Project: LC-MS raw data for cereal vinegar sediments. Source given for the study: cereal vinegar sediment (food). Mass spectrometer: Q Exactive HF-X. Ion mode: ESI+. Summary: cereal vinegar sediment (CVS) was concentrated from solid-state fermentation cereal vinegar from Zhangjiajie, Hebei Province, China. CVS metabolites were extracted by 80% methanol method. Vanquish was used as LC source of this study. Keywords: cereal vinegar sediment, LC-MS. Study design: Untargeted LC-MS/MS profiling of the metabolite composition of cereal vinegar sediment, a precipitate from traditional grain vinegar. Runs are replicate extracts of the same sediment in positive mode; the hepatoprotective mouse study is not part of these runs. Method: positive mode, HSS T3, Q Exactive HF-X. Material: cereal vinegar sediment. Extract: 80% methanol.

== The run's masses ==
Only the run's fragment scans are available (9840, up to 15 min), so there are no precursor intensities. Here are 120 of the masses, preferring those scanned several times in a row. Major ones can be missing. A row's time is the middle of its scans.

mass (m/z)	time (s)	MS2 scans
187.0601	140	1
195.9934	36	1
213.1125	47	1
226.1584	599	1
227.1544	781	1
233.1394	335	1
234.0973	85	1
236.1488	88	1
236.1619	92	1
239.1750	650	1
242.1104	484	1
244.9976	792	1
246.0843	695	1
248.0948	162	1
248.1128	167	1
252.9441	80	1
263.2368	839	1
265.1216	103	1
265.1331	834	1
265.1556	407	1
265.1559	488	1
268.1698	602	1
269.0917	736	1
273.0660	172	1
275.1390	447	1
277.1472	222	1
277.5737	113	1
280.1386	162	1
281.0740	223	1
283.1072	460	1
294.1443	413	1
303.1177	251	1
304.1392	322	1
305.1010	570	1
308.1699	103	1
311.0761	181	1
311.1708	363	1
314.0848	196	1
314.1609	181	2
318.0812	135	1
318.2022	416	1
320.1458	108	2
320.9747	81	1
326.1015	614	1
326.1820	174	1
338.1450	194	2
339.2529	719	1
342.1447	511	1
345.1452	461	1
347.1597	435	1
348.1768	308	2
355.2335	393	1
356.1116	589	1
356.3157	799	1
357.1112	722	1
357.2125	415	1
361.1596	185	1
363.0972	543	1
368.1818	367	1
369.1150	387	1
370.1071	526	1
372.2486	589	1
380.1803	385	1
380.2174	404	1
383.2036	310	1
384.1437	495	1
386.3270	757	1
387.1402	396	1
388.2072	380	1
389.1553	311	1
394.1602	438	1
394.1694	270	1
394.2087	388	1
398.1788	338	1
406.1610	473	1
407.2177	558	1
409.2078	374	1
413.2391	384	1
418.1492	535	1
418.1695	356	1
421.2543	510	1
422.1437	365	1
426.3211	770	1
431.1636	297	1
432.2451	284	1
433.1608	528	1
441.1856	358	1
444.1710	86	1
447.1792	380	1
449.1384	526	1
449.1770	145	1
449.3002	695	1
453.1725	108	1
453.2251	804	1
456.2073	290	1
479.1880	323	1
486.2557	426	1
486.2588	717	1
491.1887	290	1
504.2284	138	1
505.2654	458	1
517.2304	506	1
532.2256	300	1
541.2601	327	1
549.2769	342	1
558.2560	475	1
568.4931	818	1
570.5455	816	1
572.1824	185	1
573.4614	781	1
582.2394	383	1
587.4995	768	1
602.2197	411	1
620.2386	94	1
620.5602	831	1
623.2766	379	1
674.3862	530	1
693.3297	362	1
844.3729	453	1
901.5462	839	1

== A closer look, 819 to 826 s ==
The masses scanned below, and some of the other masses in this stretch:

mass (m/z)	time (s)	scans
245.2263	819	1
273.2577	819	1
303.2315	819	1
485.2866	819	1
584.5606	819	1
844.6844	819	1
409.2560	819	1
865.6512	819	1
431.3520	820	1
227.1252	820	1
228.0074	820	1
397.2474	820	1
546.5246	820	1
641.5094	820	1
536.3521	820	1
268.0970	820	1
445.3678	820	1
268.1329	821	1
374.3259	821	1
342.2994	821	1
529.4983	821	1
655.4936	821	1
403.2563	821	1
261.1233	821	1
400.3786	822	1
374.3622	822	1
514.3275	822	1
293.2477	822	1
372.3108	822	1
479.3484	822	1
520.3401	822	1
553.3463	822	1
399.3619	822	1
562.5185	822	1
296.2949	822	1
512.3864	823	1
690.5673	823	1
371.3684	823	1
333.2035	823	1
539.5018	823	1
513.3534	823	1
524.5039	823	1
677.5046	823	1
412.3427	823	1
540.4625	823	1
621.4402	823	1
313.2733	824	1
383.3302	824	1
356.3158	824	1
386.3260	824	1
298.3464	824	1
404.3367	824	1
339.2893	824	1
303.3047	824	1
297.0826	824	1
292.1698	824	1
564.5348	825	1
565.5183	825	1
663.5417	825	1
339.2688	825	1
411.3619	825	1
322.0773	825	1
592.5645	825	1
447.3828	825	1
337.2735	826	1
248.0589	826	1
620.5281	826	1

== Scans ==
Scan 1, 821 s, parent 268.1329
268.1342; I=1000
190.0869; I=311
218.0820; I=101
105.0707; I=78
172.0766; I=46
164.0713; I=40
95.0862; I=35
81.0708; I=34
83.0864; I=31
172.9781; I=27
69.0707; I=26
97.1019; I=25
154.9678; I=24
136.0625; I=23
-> Best ion formula, uncertain: C17H18NO2+. (p = 0.72).
Peak formulas, by exact mass:
268.1342 = C17H18NO2+ (precursor)
190.0869 = C11H12NO2+ (loss of C6H6)
172.0766 = C11H10NO+ (loss of C6H8O)
164.0713 = C9H10NO2+
105.0707 = C8H9+
97.1019 = C7H13+
95.0862 = C7H11+
83.0864 = C6H11+
81.0708 = C6H9+
69.0707 = C5H9+

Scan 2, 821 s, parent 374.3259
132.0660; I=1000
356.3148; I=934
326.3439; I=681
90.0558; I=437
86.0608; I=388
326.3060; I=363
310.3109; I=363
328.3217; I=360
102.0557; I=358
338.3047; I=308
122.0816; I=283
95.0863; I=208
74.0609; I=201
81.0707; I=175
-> Ion C21H44NO4+, likely [M+H]+ of C21H43NO4; structure open. (p = 0.96).
Chance of each structure for C21H43NO4 [M+H]+:
CCCCCCCCCCCCCCCC(O)C(CO)NC(C)C(=O)O (in silico): 0.20
other: 0.80
Peak formulas, by exact mass:
328.3217 = C20H42NO2+ (loss of CH2O2)
326.3060 = C20H40NO2+ (loss of CH4O2)
310.3109 = C20H40NO+ (loss of CH2O2 + H2O)
132.0660 = C5H10NO3+
122.0816 = C4H12NO3+
102.0557 = C4H8NO2+
95.0863 = C7H11+
90.0558 = C3H8NO2+
86.0608 = C4H8NO+
81.0707 = C6H9+
74.0609 = C3H8NO+

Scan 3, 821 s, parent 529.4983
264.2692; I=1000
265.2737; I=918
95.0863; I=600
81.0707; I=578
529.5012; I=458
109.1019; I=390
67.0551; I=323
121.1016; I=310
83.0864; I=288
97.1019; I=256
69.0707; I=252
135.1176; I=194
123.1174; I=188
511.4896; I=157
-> The ion is C36H65O2+. (p = 0.94).
Peak formulas, by exact mass:
529.5012 = C36H65O2+ (precursor)
511.4896 = C36H63O+ (loss of H2O)
135.1176 = C10H15+
123.1174 = C9H15+
121.1016 = C9H13+
109.1019 = C8H13+
97.1019 = C7H13+
95.0863 = C7H11+
83.0864 = C6H11+
81.0707 = C6H9+
69.0707 = C5H9+
67.0551 = C5H7+

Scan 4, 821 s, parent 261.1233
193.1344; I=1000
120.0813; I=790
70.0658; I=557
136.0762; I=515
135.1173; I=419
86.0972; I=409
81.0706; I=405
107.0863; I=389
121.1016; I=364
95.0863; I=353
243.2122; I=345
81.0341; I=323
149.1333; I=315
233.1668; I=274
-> Ranked ion formulas (unconfirmed): C14H17N2O3+, score 0.68. Under C14H17N2O3+: fragments: 149.1333 C11H17+, 136.0762 C8H10NO+, 135.1173 C10H15+, 121.1016 C9H13+, 120.0813 C8H10N+, 107.0863 C8H11+, 95.0863 C7H11+, 86.0972 C5H12N+, 81.0706 C6H9+, 81.0341 C5H5O+, 70.0658 C4H8N+.

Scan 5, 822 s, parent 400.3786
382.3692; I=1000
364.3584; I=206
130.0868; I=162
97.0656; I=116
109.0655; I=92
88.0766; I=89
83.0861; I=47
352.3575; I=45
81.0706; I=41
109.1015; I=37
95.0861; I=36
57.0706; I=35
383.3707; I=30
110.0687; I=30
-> Ion C24H50NO3+, likely [M+H]+ of C24H49NO3; structure open. (p = 0.97).
Peak formulas, by exact mass:
382.3692 = C24H48NO2+ (loss of H2O)
364.3584 = C24H46NO+ (loss of 2 H2O)
130.0868 = C6H12NO2+
109.0655 = C7H9O+
97.0656 = C6H9O+
88.0766 = C4H10NO+
83.0861 = C6H11+
81.0706 = C6H9+

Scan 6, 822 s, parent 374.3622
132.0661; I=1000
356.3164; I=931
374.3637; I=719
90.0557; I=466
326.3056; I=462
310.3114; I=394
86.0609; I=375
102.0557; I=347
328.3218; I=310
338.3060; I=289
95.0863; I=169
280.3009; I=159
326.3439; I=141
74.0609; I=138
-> Mass differences fit C2H6O to 328.3218. Small ions: 132.0661 C5H10NO3+, 102.0557 C4H8NO2+, 95.0863 C7H11+, 90.0557 C3H8NO2+, 86.0609 C4H8NO+, 74.0609 C3H8NO+.

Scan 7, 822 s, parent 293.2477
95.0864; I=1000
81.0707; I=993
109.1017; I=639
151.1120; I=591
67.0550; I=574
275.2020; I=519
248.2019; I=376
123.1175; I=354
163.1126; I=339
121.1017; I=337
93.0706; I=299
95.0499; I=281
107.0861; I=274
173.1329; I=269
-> Tentatively the lipid FA 18:3 methyl ester (C19H32O2, [M+H]+). (p = 0.56).
Peak formulas, by exact mass:
163.1126 = C11H15O+
151.1120 = C10H15O+
123.1175 = C9H15+
121.1017 = C9H13+
109.1017 = C8H13+
107.0861 = C8H11+
95.0864 = C7H11+
95.0499 = C6H7O+
93.0706 = C7H9+
81.0707 = C6H9+
67.0550 = C5H7+

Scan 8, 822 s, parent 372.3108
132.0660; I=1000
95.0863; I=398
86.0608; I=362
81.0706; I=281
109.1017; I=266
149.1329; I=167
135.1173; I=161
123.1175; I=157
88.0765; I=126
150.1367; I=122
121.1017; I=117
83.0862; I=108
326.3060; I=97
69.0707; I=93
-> The ion is C21H42NO4+. (p = 0.99). Likely class: Carboxylic acids and derivatives.
Peak formulas, by exact mass:
326.3060 = C20H40NO2+ (loss of CH2O2)
149.1329 = C11H17+
135.1173 = C10H15+
132.0660 = C5H10NO3+
123.1175 = C9H15+
121.1017 = C9H13+
109.1017 = C8H13+
95.0863 = C7H11+
88.0765 = C4H10NO+
86.0608 = C4H8NO+
83.0862 = C6H11+
81.0706 = C6H9+
69.0707 = C5H9+

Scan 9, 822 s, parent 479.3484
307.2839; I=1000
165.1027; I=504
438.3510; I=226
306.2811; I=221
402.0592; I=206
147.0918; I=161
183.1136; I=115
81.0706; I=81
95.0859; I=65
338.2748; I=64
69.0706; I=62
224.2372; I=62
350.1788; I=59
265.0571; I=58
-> Small ions: 165.1027 C9H13N2O+, 95.0859 C7H11+, 81.0706 C6H9+, 69.0706 C5H9+.

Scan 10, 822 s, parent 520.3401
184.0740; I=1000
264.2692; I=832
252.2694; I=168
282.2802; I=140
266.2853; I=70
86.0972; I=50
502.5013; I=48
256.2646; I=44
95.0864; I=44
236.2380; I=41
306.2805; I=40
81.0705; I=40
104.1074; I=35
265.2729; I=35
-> Lipid: LPC 18:2 (C26H50NO7P, [M+H]+).
Peak formulas, by exact mass:
282.2802 = C18H36NO+
266.2853 = C18H36N+
264.2692 = C18H34N+
256.2646 = C16H34NO+
252.2694 = C17H34N+
236.2380 = C16H30N+
184.0740 = C5H15NO4P+
95.0864 = C7H11+
86.0972 = C5H12N+

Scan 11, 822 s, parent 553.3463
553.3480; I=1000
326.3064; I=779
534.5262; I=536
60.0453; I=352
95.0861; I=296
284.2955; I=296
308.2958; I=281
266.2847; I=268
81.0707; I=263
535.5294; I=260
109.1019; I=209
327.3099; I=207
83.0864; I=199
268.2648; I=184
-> Small ions: 109.1019 C8H13+, 95.0861 C7H11+, 83.0864 C6H11+, 81.0707 C6H9+.

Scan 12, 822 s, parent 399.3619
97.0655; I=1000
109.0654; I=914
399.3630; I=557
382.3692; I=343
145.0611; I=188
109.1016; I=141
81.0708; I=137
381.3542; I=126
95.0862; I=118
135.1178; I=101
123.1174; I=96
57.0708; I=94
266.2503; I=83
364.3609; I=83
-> Tentatively campest-4-en-3-one, CC(C)C(C)CCC(C)C1CCC2C3CCC4=CC(=O)CCC4(C)C3CCC12C (C28H46O, [M+H]+). (p = 0.67).
Chance of each structure for C28H46O [M+H]+:
campest-4-en-3-one, CC(C)C(C)CCC(C)C1CCC2C3CCC4=CC(=O)CCC4(C)C3CCC12C: 0.67
CCC(C)CCCC(C)C1CCC2C3CCC4=CC(=O)CCC4(C)C3CCC12C: 0.03
other: 0.30
Peak formulas, by exact mass:
399.3630 = C28H47O+ (precursor)
381.3542 = C28H45+ (loss of H2O)
135.1178 = C10H15+
123.1174 = C9H15+
109.1016 = C8H13+
109.0654 = C7H9O+
97.0655 = C6H9O+
95.0862 = C7H11+
81.0708 = C6H9+
57.0708 = C4H9+

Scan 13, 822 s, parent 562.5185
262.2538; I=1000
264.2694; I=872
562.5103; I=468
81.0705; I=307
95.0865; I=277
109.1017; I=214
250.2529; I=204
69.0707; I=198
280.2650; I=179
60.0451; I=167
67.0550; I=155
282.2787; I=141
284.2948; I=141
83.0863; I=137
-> Lipid: Cer 36:3;O2 (C36H67NO3, [M+H]+).
Peak formulas, by exact mass:
280.2650 = C18H34NO+
264.2694 = C18H34N+
262.2538 = C18H32N+
109.1017 = C8H13+
95.0865 = C7H11+
83.0863 = C6H11+
81.0705 = C6H9+
69.0707 = C5H9+
67.0550 = C5H7+
60.0451 = C2H6NO+

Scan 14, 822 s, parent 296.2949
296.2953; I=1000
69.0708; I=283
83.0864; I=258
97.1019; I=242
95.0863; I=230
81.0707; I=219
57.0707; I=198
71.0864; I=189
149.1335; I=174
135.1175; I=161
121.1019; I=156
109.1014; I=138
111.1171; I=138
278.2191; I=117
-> The ion is C19H38NO+. (p = 1.00).
Peak formulas, by exact mass:
296.2953 = C19H38NO+ (precursor)
149.1335 = C11H17+
135.1175 = C10H15+
121.1019 = C9H13+
111.1171 = C8H15+
109.1014 = C8H13+
97.1019 = C7H13+
95.0863 = C7H11+
83.0864 = C6H11+
81.0707 = C6H9+
71.0864 = C5H11+
69.0708 = C5H9+
57.0707 = C4H9+

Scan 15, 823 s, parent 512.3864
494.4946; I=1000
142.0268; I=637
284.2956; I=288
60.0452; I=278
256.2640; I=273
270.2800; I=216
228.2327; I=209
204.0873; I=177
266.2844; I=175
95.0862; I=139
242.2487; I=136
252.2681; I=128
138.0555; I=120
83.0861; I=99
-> Best ion formula, uncertain: C29H55NO4P+. (p = 0.67).
Peak formulas, by exact mass:
284.2956 = C18H38NO+
270.2800 = C17H36NO+
256.2640 = C16H34NO+
242.2487 = C15H32NO+
228.2327 = C14H30NO+
142.0268 = C2H9NO4P+
95.0862 = C7H11+
83.0861 = C6H11+
60.0452 = C2H6NO+

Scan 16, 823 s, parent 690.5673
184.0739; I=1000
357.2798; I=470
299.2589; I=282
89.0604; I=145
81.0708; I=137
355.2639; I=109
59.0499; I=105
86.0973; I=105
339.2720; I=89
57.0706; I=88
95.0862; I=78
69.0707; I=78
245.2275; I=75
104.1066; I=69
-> Small ions: 95.0862 C7H11+, 89.0604 C4H9O2+, 86.0973 C5H12N+, 81.0708 C6H9+, 69.0707 C5H9+, 59.0499 C3H7O+, 57.0706 C4H9+.

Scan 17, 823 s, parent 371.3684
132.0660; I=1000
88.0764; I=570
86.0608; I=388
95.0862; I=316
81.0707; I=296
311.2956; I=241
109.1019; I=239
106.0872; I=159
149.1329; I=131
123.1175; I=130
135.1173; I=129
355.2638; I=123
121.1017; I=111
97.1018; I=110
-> Best ion formula, uncertain: C27H47+. This scan alone may not settle the call. Some main peaks are unassigned, so the spectrum may be mixed.

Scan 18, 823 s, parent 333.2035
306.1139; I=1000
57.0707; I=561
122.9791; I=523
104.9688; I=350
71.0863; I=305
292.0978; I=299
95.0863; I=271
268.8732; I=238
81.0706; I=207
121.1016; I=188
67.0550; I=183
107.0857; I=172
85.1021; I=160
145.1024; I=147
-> Small ions: 121.1016 C9H13+, 107.0857 C8H11+, 95.0863 C7H11+, 85.1021 C6H13+, 81.0706 C6H9+, 71.0863 C5H11+, 67.0550 C5H7+.

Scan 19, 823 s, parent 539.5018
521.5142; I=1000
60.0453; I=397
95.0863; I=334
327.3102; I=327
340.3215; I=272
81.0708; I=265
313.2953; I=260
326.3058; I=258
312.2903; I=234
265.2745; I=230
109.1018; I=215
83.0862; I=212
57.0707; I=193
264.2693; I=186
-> Small ions: 109.1018 C8H13+, 95.0863 C7H11+, 83.0862 C6H11+, 57.0707 C4H9+.

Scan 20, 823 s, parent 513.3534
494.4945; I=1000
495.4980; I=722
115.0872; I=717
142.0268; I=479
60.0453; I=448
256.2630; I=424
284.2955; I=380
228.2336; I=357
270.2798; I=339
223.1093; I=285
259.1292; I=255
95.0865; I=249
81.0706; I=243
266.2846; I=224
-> Small ions: 115.0872 C5H11N2O+, 95.0865 C7H11+, 81.0706 C6H9+.

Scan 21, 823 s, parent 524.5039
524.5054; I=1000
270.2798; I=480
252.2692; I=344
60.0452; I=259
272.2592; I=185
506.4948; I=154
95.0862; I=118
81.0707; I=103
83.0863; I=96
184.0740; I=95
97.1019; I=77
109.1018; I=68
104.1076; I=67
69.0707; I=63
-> Likely the lipid Cer 33:0;O3 (C33H67NO4, [M+H-H2O]+). (p = 0.76).
Peak formulas, by exact mass:
524.5054 = C33H66NO3+ (precursor)
506.4948 = C33H64NO2+ (loss of H2O)
272.2592 = C16H34NO2+
270.2798 = C17H36NO+
252.2692 = C17H34N+
109.1018 = C8H13+
104.1076 = C5H14NO+
97.1019 = C7H13+
95.0862 = C7H11+
83.0863 = C6H11+
81.0707 = C6H9+
69.0707 = C5H9+
60.0452 = C2H6NO+

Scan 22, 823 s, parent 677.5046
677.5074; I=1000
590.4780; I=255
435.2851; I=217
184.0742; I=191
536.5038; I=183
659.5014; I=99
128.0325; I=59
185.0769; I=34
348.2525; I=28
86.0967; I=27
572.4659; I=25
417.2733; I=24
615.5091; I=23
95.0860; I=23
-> Small ions: 95.0860 C7H11+, 86.0967 C5H12N+.

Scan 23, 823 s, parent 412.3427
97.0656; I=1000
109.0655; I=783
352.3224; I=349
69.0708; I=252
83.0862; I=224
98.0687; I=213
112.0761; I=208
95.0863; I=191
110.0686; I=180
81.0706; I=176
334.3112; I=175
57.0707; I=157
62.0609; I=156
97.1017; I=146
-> Mass differences fit C2H4O2 to 352.3224. Ranked ion formulas (unconfirmed): C24H46NO4+, score 0.61. The first would be C24H45NO4 as [M+H]+. Under C24H46NO4+: peaks explained: 352.3224 C22H42NO2+, 334.3112 C22H40NO+, 112.0761 C6H10NO+, 109.0655 C7H9O+, 97.1017 C7H13+, 97.0656 C6H9O+, 95.0863 C7H11+, 83.0862 C6H11+, 81.0706 C6H9+, 69.0708 C5H9+, 62.0609 C2H8NO+, 57.0707 C4H9+.

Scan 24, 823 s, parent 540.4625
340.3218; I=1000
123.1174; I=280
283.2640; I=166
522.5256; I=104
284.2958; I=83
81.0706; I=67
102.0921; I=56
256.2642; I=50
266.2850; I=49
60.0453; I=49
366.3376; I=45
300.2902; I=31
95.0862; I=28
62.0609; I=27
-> Best ion formula, uncertain: C32H62NO5+. (p = 0.51).
Peak formulas, by exact mass:
366.3376 = C23H44NO2+
340.3218 = C21H42NO2+
284.2958 = C18H38NO+
283.2640 = C18H35O2+
266.2850 = C18H36N+
256.2642 = C16H34NO+
123.1174 = C9H15+
81.0706 = C6H9+

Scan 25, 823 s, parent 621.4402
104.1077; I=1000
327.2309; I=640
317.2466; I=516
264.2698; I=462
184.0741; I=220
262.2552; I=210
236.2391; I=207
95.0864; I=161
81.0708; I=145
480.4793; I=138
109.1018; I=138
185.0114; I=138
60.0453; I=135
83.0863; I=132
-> Small ions: 109.1018 C8H13+, 104.1077 C5H14NO+, 95.0864 C7H11+, 83.0863 C6H11+. Commonly read as 104.1077 (choline), though other structures fit.

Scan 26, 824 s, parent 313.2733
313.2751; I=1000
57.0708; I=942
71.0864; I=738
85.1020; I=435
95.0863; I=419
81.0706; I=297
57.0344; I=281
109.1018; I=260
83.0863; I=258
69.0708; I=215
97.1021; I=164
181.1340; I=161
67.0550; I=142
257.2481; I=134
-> Likely the lipid MG 16:0 (C19H38O4, [M+H-H2O]+). (p = 0.83).
Peak formulas, by exact mass:
313.2751 = C19H37O3+ (precursor)
257.2481 = C16H33O2+ (loss of C3H4O)
109.1018 = C8H13+
97.1021 = C7H13+
95.0863 = C7H11+
85.1020 = C6H13+
83.0863 = C6H11+
81.0706 = C6H9+
71.0864 = C5H11+
69.0708 = C5H9+
67.0550 = C5H7+
57.0708 = C4H9+
57.0344 = C3H5O+

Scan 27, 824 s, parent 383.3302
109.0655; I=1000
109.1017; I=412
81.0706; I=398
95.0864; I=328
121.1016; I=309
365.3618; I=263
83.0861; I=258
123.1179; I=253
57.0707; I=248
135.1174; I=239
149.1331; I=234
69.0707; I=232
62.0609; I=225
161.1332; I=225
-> The ion is C27H43O+. (p = 0.91).
Peak formulas, by exact mass:
161.1332 = C12H17+
149.1331 = C11H17+
135.1174 = C10H15+
123.1179 = C9H15+
121.1016 = C9H13+
109.1017 = C8H13+
109.0655 = C7H9O+
95.0864 = C7H11+
83.0861 = C6H11+
81.0706 = C6H9+
69.0707 = C5H9+
57.0707 = C4H9+

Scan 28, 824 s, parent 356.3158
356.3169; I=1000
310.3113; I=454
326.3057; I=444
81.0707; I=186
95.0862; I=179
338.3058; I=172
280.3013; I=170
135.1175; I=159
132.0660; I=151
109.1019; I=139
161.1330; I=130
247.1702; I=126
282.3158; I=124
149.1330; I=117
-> Comes out with scan 2, and the two masses fit one molecule, C21H43NO4, as [M+H]+ there and [M+H-H2O]+ here. That would make the ion C21H42NO3+.
Peak formulas, by exact mass:
356.3169 = C21H42NO3+ (precursor)
338.3058 = C21H40NO2+ (loss of H2O)
310.3113 = C20H40NO+ (loss of CH2O2)
280.3013 = C19H38N+ (loss of C2H4O3)
161.1330 = C12H17+
149.1330 = C11H17+
135.1175 = C10H15+
132.0660 = C5H10NO3+
109.1019 = C8H13+
95.0862 = C7H11+
81.0707 = C6H9+

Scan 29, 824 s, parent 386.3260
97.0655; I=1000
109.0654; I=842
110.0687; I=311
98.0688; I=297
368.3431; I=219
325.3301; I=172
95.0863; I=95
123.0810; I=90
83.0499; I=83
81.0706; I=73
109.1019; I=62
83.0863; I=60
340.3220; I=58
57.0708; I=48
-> The ion is C22H44NO4+. (p = 0.99).
Peak formulas, by exact mass:
340.3220 = C21H42NO2+ (loss of CH2O2)
123.0810 = C8H11O+
109.1019 = C8H13+
109.0654 = C7H9O+
97.0655 = C6H9O+
95.0863 = C7H11+
83.0863 = C6H11+
83.0499 = C5H7O+
81.0706 = C6H9+
57.0708 = C4H9+

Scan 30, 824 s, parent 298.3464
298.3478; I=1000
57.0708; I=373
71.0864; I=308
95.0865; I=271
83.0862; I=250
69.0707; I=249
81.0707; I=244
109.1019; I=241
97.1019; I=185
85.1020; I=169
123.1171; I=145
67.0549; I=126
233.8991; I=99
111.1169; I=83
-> The ion is C20H44N+.

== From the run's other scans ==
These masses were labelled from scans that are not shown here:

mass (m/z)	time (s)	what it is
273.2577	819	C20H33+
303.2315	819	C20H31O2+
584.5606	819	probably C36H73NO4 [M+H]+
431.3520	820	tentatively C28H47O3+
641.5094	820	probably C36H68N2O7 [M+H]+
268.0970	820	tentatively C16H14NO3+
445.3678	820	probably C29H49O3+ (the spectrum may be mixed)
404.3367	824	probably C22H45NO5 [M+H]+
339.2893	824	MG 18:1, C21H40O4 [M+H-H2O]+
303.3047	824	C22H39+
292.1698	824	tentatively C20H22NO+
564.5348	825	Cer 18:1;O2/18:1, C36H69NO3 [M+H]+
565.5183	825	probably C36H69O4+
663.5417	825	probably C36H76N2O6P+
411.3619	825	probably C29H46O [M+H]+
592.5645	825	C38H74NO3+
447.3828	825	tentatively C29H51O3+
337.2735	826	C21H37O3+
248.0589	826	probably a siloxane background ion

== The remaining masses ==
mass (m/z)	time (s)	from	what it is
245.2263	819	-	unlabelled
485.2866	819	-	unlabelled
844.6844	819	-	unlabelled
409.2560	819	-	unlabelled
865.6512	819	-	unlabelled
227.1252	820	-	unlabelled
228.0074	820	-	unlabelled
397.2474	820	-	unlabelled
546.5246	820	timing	probably [M+H-H2O]+ of the molecule that gives 564.5348 (Cer 18:1;O2/18:1)
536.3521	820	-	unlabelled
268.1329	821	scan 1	tentatively C17H18NO2+
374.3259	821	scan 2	probably C21H43NO4 [M+H]+
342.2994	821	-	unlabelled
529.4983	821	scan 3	C36H65O2+
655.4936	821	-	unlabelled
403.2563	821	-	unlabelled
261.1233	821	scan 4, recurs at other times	unlabelled (perhaps background, or a peak's tail)
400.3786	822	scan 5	probably C24H49NO3 [M+H]+
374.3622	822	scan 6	unlabelled
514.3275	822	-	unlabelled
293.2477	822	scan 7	tentatively FA 18:3 methyl ester, C19H32O2 [M+H]+
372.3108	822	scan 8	C21H42NO4+
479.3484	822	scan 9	unlabelled
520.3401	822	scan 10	LPC 18:2, C26H50NO7P [M+H]+
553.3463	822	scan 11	unlabelled
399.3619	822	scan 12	tentatively campest-4-en-3-one, C28H46O [M+H]+
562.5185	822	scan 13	Cer 36:3;O2, C36H67NO3 [M+H]+
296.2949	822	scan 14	C19H38NO+
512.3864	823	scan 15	tentatively C29H55NO4P+
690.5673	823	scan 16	unlabelled
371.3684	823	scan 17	tentatively C27H47+ (the spectrum may be mixed)
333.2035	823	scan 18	unlabelled
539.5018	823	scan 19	unlabelled
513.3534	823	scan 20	unlabelled
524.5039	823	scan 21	likely Cer 33:0;O3, C33H67NO4 [M+H-H2O]+
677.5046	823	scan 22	unlabelled
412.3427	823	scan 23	unlabelled
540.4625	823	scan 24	tentatively C32H62NO5+
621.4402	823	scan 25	unlabelled
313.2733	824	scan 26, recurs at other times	likely MG 16:0, C19H38O4 [M+H-H2O]+ (perhaps background, or a peak's tail)
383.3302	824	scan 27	C27H43O+
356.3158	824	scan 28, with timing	probably [M+H-H2O]+ of the molecule that gives 374.3259 (C21H43NO4)
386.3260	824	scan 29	C22H44NO4+
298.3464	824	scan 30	probably C20H44N+
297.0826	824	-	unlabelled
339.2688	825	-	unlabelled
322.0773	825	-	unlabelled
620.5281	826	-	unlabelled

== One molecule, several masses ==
- At 821 s, 2 masses probably come from one molecule, C21H43NO4: 374.3259 [M+H]+ and 356.3158 [M+H-H2O]+.
- At 825 s, 2 masses probably come from one molecule, Cer 18:1;O2/18:1 (C36H69NO3): 564.5348 [M+H]+ and 546.5246 [M+H-H2O]+.